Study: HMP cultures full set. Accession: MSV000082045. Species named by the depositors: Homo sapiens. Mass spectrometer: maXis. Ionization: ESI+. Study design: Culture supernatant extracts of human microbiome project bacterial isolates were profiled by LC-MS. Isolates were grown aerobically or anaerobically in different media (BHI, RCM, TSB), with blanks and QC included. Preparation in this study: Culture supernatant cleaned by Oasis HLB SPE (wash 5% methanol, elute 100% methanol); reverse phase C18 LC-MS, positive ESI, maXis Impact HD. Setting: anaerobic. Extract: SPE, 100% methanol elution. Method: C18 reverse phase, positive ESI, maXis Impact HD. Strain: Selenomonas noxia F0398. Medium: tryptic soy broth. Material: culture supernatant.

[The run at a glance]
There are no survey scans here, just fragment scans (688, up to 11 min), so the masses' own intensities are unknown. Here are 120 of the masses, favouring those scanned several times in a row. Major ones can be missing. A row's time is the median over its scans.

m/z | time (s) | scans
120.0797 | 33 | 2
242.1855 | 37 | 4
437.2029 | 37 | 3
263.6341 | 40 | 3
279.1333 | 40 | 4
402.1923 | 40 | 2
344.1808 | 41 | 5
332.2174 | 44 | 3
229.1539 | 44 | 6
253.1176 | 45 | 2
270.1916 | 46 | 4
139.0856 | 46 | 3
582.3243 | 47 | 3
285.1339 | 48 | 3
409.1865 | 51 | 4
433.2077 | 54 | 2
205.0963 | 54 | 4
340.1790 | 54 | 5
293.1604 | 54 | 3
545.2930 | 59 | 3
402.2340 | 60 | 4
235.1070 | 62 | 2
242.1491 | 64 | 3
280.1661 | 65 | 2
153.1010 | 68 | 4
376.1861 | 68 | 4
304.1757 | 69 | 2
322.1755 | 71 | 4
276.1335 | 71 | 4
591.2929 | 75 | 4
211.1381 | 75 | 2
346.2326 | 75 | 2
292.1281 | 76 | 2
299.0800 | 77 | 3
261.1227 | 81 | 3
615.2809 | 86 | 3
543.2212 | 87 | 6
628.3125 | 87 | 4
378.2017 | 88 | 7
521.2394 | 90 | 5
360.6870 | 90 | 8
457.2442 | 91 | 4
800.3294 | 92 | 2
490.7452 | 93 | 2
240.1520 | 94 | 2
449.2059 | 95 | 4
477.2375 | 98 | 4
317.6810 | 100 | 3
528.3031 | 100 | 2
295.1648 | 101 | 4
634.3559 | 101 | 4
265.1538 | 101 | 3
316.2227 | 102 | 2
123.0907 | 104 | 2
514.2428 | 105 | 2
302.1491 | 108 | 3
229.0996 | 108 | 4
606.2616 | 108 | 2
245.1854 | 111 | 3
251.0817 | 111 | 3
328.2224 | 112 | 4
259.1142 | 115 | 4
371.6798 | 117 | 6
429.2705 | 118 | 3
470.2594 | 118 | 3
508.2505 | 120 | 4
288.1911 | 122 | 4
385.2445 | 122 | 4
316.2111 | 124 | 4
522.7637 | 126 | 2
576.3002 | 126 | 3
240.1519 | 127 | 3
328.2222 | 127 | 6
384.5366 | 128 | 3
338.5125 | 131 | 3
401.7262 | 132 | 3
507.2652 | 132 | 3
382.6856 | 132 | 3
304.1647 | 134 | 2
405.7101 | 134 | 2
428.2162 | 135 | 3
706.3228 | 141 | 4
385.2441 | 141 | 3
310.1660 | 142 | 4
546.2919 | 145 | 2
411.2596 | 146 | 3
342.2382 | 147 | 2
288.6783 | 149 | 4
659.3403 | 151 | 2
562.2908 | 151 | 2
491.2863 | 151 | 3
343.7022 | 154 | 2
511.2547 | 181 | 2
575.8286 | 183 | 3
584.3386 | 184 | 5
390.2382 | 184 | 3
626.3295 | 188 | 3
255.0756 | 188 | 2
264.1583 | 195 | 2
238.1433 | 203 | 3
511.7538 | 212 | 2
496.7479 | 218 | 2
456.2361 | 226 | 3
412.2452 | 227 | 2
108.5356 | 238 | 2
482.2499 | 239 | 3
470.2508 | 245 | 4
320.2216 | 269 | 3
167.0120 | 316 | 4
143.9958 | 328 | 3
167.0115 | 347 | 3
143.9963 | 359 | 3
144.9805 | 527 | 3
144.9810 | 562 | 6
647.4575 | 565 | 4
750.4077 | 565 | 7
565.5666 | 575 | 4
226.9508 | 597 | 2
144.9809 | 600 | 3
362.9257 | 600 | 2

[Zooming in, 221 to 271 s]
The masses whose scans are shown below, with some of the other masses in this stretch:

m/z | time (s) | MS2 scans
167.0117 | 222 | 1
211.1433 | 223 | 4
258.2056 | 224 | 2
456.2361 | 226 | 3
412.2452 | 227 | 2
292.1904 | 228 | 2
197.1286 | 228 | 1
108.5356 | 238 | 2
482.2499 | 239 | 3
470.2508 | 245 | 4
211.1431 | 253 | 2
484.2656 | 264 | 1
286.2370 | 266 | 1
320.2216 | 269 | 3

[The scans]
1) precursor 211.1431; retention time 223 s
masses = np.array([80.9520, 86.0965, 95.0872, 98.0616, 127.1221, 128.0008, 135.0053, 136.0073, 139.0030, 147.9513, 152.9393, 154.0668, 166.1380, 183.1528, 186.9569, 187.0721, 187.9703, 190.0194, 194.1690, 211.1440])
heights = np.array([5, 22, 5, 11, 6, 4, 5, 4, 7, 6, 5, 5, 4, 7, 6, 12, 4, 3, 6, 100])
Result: The ion is C11H19N2O2+. This scan alone may not settle the call.

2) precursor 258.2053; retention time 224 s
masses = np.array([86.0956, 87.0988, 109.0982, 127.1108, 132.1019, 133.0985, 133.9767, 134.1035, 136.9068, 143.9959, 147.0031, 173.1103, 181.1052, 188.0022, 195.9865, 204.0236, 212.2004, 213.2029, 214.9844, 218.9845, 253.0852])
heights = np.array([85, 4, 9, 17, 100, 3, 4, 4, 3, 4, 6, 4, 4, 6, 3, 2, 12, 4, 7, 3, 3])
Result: C14H28NO3+; most likely C14H27NO3 as [M+H]+. No structure assigned. Likely class: Carboxylic acids and derivatives. This scan alone may not settle the call.
Possible structures for C14H27NO3 [M+H]+ (probability): 3-methyl-2-(octanoylamino)pentanoic acid, CCCCCCCC(=O)NC(C(=O)O)C(C)CC (in silico), p=0.10 | Leu-C8:0, CCCCCCCC(=O)NC(CC(C)C)C(=O)O, p=0.09 | 2-(octanoylamino)hexanoic acid, CCCCCCCC(=O)NC(CCCC)C(=O)O, p=0.04 | something else, p=0.77
Fragment ions: 86.0956: C5H12N+ (C9H16O3 lost) | 127.1108: C8H15O+ (C6H13NO2 lost) | 132.1019: C6H14NO2+ (C8H14O lost) | 212.2004: C13H26NO+ (CH2O2 lost)

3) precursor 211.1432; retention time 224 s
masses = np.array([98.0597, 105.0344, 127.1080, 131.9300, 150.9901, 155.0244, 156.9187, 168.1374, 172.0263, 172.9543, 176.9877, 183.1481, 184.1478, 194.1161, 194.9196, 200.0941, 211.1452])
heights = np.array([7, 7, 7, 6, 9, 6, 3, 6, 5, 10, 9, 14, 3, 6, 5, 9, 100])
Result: Mass differences fit NH3 to 194.1161, CO to 183.1481, HNCO to 168.1374.

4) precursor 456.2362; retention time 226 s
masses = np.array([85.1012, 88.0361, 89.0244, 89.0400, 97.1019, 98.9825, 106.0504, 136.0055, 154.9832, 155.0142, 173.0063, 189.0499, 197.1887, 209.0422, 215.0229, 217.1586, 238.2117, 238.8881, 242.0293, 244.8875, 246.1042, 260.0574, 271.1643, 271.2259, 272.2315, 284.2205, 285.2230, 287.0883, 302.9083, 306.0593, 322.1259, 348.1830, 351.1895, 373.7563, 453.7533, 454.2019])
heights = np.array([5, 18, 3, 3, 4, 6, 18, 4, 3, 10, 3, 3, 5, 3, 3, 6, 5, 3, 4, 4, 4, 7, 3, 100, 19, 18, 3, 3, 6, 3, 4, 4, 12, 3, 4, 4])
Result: Likely the lipid LPS 13:0 (C19H38NO9P, [M+H]+).
Fragment ions: 85.1012: C6H13+ | 98.9825: H4O4P+ | 106.0504: C3H8NO3+ | 197.1887: C13H25O+ | 217.1586: C15H21O+ | 271.2259: C16H31O3+ (C3H8NO6P lost) | 284.2205: C16H30NO3+ (C3H9O6P lost) | 351.1895: C16H32O6P+ (C3H7NO3 lost)

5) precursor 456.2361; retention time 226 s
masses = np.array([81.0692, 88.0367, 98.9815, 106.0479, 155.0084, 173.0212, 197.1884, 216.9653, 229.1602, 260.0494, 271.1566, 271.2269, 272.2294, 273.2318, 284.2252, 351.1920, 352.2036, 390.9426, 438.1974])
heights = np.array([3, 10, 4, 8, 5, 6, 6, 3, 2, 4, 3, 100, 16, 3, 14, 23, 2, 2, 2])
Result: The ion is C19H39NO9P+. Likely class: Glycerophospholipids.
Fragment ions: 155.0084: C3H8O5P+ | 197.1884: C13H25O+ | 271.2269: C16H31O3+ (C3H8NO6P lost) | 351.1920: C16H32O6P+ (C3H7NO3 lost)

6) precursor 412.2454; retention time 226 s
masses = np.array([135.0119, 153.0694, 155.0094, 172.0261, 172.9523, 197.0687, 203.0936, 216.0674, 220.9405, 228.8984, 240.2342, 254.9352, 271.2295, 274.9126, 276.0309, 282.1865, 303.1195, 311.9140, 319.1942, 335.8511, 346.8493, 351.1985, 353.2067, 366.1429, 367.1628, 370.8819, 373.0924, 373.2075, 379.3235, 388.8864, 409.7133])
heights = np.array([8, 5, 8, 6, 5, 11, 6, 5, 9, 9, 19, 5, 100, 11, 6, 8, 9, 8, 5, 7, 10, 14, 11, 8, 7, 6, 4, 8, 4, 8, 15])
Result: The ion is C18H39NO7P+.

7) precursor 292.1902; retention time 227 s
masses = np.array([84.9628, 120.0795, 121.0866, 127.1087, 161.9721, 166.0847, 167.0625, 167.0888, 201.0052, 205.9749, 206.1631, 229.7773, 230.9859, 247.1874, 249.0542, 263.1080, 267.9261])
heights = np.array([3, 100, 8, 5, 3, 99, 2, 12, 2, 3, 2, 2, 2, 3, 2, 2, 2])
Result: C17H26NO3+; most likely C17H25NO3 as [M+H]+. No structure assigned. Likely class: Carboxylic acids and derivatives. This scan alone may not settle the call.
Possible structures for C17H25NO3 [M+H]+ (probability): Phe-C8:0, CCCCCCCC(=O)NC(Cc1ccccc1)C(=O)O, p=0.17 | something else, p=0.83
Fragment ions: 120.0795: C8H10N+ (C9H16O3 lost) | 166.0847: C9H12NO2+ (C8H14O lost)

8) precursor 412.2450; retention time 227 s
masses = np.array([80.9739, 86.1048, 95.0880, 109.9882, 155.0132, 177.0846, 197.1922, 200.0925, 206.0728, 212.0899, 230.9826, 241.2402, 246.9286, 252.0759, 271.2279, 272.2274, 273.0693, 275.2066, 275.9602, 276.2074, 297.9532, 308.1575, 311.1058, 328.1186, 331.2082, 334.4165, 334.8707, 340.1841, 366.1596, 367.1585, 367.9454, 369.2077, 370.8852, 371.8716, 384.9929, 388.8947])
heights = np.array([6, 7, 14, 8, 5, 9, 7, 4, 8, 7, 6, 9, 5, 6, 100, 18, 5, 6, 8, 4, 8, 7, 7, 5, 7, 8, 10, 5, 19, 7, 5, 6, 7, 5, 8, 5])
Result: LPE 13:0, C18H38NO7P, [M+H]+; lysophosphatidylethanolamine by its class-specific fragments. Branching and the place of the chain on the backbone are not determined.
Fragment ions: 80.9739: H2O3P+ | 212.0899: C10H14NO4+ | 340.1841: C14H31NO6P+ (C4H8O lost)

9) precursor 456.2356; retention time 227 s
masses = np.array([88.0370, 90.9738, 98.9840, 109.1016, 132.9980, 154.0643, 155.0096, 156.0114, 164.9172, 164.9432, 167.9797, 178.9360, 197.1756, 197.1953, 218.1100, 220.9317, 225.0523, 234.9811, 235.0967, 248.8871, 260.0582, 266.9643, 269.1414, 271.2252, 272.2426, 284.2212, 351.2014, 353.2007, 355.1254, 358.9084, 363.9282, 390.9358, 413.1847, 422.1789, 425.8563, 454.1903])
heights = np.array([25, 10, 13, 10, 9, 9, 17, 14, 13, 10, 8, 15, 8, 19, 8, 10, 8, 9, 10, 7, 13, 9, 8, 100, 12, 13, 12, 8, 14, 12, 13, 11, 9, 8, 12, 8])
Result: Likely the lipid LPS 13:0 (C19H38NO9P, [M+H]+). This scan alone may not settle the call.
Fragment ions: 98.9840: H4O4P+ | 109.1016: C8H13+ | 154.0643: C11H8N+ | 155.0096: C3H8O5P+ | 178.9360: C3O7P+ | 235.0967: C13H15O4+ | 271.2252: C16H31O3+ (C3H8NO6P lost) | 284.2212: C16H30NO3+ (C3H9O6P lost)

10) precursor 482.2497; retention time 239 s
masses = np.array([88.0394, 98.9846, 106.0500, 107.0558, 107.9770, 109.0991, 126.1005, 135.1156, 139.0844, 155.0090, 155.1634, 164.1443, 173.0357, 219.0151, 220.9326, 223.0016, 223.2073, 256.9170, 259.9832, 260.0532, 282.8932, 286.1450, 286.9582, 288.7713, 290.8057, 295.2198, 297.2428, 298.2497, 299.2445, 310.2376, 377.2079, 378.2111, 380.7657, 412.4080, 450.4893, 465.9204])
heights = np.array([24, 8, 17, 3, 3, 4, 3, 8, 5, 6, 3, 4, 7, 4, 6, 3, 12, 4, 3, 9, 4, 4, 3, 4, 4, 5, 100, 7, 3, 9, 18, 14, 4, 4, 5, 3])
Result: Small ions: 135.1156 C10H15+, 88.0394 C3H6NO2+. Tentative formulas, best first: C21H41NO9P+, score 0.21. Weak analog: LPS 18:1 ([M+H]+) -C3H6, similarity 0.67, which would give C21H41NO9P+.

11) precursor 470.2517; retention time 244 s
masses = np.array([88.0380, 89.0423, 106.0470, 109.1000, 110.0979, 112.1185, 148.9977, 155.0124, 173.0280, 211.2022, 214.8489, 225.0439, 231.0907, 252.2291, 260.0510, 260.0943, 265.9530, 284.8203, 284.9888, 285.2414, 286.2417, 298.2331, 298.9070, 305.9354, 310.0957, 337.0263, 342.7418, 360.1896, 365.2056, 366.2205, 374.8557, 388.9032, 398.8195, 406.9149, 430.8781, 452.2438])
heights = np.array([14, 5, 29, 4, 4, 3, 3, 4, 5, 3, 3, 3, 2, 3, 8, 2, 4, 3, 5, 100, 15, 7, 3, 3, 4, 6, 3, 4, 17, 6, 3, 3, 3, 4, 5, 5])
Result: A weak lead: LPS 14:0, C20H40NO9P, [M+H]+.
Fragment ions: 88.0380: C3H6NO2+ | 109.1000: C8H13+ | 260.0510: C6H15NO8P+ | 285.2414: C17H33O3+ (C3H8NO6P lost) | 365.2056: C17H34O6P+ (C3H7NO3 lost)

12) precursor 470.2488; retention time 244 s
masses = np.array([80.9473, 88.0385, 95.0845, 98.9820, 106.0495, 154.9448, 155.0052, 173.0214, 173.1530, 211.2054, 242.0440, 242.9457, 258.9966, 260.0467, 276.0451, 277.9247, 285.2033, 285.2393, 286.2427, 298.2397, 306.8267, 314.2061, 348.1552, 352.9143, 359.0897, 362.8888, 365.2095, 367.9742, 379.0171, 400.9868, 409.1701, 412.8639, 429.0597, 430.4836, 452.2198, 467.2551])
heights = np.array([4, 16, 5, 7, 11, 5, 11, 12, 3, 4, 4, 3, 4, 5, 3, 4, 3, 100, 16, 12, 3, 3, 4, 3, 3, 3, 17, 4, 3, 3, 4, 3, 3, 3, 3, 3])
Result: A weak lead: LPS 14:0, C20H40NO9P, [M+H]+.
Fragment ions: 88.0385: C3H6NO2+ | 95.0845: C7H11+ | 106.0495: C3H8NO3+ | 211.2054: C14H27O+ | 285.2393: C17H33O3+ (C3H8NO6P lost)

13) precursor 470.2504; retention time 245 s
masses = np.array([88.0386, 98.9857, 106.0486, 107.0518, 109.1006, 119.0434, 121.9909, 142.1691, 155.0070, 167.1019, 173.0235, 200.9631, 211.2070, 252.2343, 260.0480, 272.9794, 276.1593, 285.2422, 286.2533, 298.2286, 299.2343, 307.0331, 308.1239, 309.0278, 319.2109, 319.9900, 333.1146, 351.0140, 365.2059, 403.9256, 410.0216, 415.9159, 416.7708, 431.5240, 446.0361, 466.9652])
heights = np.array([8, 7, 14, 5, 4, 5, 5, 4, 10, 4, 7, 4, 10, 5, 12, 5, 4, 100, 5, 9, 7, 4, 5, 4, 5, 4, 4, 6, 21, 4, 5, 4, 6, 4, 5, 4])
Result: A weak lead: LPS 14:0, C20H40NO9P, [M+H]+.
Fragment ions: 88.0386: C3H6NO2+ | 106.0486: C3H8NO3+ | 109.1006: C8H13+ | 285.2422: C17H33O3+ (C3H8NO6P lost) | 308.1239: C12H23NO6P+ (C8H18O3 lost) | 319.2109: C16H31O6+ (C4H10NO3P lost) | 365.2059: C17H34O6P+ (C3H7NO3 lost)

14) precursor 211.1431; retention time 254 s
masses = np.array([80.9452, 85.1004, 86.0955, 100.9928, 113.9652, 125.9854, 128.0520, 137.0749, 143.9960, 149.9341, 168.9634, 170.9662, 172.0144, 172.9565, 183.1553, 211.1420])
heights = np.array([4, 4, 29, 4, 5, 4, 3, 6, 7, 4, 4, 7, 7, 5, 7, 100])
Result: The ion is C11H19N2O2+. This scan alone may not settle the call.

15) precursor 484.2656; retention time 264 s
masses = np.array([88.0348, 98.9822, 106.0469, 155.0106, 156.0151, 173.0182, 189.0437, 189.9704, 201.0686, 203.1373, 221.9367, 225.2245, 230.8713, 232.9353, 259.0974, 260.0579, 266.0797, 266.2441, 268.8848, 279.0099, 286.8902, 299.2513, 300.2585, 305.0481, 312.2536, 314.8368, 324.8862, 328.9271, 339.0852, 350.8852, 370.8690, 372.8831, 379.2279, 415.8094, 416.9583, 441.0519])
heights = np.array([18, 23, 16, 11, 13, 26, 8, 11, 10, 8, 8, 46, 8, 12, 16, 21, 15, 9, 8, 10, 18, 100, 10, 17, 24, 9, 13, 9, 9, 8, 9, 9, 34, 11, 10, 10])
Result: Tentative composition C21H43NO9P+.

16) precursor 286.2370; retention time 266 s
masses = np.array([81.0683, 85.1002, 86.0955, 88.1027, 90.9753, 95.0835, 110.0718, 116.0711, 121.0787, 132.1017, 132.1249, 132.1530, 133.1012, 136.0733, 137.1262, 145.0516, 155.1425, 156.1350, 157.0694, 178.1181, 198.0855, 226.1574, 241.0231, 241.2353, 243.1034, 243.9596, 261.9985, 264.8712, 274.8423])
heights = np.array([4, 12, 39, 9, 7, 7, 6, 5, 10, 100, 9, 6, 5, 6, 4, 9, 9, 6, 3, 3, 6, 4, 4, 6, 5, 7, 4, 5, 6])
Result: C16H32NO3+; most likely C16H31NO3 as [M+H]+. No structure assigned. Likely class: Carboxylic acids and derivatives.
Fragment ions: 81.0683: C6H9+ | 85.1002: C6H13+ | 86.0955: C5H12N+ | 116.0711: C5H10NO2+ (C11H22O lost) | 132.1017: C6H14NO2+ (C10H18O lost) | 133.1012: C10H13+ | 155.1425: C10H19O+ (C6H13NO2 lost)

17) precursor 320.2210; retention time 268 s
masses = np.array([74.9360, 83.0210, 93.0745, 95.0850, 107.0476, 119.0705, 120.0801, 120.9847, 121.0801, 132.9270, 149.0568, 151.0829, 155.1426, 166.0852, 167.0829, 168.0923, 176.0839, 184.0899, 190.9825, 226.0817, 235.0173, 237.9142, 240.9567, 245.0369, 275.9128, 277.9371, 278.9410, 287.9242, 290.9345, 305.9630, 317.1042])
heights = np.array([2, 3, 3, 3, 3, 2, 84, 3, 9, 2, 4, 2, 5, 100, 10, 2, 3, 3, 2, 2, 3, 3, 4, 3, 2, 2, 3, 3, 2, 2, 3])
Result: Tentatively Phe-C10:0, CCCCCCCCCC(=O)NC(Cc1ccccc1)C(=O)O or a related isomer (C19H29NO3, [M+H]+). Likely class: Carboxylic acids and derivatives. This scan alone may not settle the call.
Possible structures for C19H29NO3 [M+H]+ (probability): Phe-C10:0, CCCCCCCCCC(=O)NC(Cc1ccccc1)C(=O)O, p=0.39 | 2-(3,7-dimethyloctanoylamino)-3-phenylpropanoic acid, CC(C)CCCC(C)CC(=O)NC(Cc1ccccc1)C(=O)O, p=0.03 | something else, p=0.58
Fragment ions: 120.0801: C8H10N+ | 155.1426: C10H19O+ (C9H11NO2 lost) | 166.0852: C9H12NO2+ (C10H18O lost)

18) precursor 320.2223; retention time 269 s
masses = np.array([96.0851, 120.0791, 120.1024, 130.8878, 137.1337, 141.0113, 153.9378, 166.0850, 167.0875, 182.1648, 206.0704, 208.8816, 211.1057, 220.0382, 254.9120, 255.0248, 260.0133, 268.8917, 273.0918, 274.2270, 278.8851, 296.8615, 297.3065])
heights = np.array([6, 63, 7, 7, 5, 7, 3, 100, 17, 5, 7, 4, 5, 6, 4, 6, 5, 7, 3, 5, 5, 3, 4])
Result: C19H30NO3+; most likely C19H29NO3 as [M+H]+. No structure assigned. This scan alone may not settle the call.
Fragment ions: 120.0791: C8H10N+ | 120.1024: C5H14NO2+ | 166.0850: C9H12NO2+ (C10H18O lost)

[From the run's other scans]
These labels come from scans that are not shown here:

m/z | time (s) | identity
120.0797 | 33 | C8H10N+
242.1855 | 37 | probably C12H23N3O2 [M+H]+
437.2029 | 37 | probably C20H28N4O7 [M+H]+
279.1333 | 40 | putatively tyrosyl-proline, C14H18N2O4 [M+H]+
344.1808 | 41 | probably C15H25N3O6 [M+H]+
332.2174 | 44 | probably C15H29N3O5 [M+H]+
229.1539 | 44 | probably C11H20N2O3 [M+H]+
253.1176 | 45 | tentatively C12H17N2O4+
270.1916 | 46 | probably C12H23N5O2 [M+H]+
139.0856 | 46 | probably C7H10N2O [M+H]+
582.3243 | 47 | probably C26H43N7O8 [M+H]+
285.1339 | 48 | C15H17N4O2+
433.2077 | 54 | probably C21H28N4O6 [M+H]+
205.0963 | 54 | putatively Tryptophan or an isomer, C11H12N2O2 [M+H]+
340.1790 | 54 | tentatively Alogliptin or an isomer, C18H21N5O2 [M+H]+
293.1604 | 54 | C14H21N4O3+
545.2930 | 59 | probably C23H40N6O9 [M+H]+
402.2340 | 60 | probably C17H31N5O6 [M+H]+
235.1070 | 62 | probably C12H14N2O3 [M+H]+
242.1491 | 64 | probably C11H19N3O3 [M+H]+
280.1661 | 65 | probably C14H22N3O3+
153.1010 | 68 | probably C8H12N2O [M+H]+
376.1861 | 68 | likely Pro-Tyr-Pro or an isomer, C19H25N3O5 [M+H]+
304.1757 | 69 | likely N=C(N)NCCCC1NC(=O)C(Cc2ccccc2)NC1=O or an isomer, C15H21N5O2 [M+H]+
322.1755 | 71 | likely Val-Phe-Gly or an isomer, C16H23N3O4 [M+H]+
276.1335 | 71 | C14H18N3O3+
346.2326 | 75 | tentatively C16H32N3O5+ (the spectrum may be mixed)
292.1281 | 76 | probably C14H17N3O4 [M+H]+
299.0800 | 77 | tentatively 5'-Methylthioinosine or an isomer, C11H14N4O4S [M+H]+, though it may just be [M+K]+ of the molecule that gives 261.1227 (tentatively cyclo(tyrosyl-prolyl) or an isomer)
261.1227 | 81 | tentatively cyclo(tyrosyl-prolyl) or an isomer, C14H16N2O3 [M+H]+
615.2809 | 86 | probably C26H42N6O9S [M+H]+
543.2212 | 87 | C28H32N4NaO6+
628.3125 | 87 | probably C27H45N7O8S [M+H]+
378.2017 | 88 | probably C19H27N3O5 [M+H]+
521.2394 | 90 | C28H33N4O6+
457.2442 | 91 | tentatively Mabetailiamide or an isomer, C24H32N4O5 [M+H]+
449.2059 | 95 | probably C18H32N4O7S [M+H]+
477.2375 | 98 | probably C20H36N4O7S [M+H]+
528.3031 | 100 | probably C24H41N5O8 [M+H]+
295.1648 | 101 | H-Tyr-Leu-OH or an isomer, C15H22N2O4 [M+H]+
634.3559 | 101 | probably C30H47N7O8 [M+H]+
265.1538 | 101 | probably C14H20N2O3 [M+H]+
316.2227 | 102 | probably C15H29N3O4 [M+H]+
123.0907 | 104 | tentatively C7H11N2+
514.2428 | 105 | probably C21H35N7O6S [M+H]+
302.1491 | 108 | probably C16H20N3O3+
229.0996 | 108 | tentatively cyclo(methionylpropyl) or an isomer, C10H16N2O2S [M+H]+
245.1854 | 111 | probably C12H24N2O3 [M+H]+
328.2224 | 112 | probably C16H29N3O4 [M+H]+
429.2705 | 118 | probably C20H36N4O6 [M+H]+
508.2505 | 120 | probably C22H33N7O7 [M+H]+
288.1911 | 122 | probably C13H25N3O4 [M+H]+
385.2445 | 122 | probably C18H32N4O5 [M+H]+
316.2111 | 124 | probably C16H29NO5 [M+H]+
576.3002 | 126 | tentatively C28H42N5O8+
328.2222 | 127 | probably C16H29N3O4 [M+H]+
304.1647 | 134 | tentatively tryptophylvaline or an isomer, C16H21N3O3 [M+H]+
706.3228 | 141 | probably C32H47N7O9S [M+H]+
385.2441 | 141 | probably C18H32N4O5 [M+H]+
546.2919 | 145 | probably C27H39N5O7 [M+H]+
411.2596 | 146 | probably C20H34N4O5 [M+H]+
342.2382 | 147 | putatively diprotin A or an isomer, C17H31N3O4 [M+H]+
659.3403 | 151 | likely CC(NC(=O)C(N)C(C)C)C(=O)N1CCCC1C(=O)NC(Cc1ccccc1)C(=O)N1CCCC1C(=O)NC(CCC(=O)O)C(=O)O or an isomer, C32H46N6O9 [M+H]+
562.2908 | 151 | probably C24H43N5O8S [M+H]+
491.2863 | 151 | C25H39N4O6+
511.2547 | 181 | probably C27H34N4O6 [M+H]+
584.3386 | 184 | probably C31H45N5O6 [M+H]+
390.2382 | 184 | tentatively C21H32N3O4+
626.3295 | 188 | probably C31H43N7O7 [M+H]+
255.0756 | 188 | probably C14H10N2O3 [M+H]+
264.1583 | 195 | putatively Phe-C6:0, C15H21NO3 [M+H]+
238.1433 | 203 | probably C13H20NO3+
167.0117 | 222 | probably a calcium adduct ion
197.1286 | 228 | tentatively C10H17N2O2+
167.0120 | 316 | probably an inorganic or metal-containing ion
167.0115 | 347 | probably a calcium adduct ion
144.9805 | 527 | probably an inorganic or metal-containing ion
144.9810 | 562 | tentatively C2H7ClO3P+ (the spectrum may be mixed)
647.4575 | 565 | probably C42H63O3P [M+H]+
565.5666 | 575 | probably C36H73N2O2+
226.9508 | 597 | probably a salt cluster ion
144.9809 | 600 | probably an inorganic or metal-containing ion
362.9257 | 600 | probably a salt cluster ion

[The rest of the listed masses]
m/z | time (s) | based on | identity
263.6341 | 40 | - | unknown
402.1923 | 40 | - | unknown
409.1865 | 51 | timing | probably [2M+H]+ of the molecule that gives 205.0963 (putatively Tryptophan or an isomer)
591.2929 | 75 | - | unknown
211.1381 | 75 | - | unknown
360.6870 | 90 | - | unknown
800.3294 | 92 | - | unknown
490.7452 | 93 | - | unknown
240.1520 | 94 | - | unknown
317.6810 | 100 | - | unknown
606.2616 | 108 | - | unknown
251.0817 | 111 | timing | probably [M+Na]+ of the molecule that gives 229.0996 (tentatively cyclo(methionylpropyl) or an isomer)
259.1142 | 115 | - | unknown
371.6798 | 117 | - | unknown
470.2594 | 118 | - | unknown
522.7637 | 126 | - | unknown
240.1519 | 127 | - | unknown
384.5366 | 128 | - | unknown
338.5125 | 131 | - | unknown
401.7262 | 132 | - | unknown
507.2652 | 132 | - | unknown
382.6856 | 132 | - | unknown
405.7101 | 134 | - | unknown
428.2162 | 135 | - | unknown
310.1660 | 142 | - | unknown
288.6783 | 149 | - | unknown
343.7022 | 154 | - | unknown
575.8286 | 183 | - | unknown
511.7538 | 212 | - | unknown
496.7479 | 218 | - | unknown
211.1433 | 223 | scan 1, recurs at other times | probably C11H19N2O2+ (perhaps background, or a peak's tail)
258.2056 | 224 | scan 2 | probably C14H27NO3 [M+H]+
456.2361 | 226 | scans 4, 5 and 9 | likely LPS 13:0, C19H38NO9P [M+H]+, often an added standard
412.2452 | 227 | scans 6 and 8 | LPE 13:0, C18H38NO7P [M+H]+
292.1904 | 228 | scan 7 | probably C17H25NO3 [M+H]+
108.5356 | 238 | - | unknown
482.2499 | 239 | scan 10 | unknown
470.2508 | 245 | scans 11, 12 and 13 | tentatively LPS 14:0, C20H40NO9P [M+H]+
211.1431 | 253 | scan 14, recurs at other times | probably C11H19N2O2+ (perhaps background, or a peak's tail)
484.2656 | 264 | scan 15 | tentatively C21H43NO9P+
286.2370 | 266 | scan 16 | probably C16H31NO3 [M+H]+
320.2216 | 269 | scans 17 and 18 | tentatively Phe-C10:0 or an isomer, C19H29NO3 [M+H]+
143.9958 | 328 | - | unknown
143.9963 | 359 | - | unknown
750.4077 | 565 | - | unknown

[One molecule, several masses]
- At 54 s, 2 masses probably come from one molecule, putatively Tryptophan or an isomer (C11H12N2O2): 205.0963 [M+H]+ and 409.1865 [2M+H]+.
- At 108 s, 2 masses probably come from one molecule, tentatively cyclo(methionylpropyl) or an isomer (C10H16N2O2S): 229.0996 [M+H]+ and 251.0817 [M+Na]+.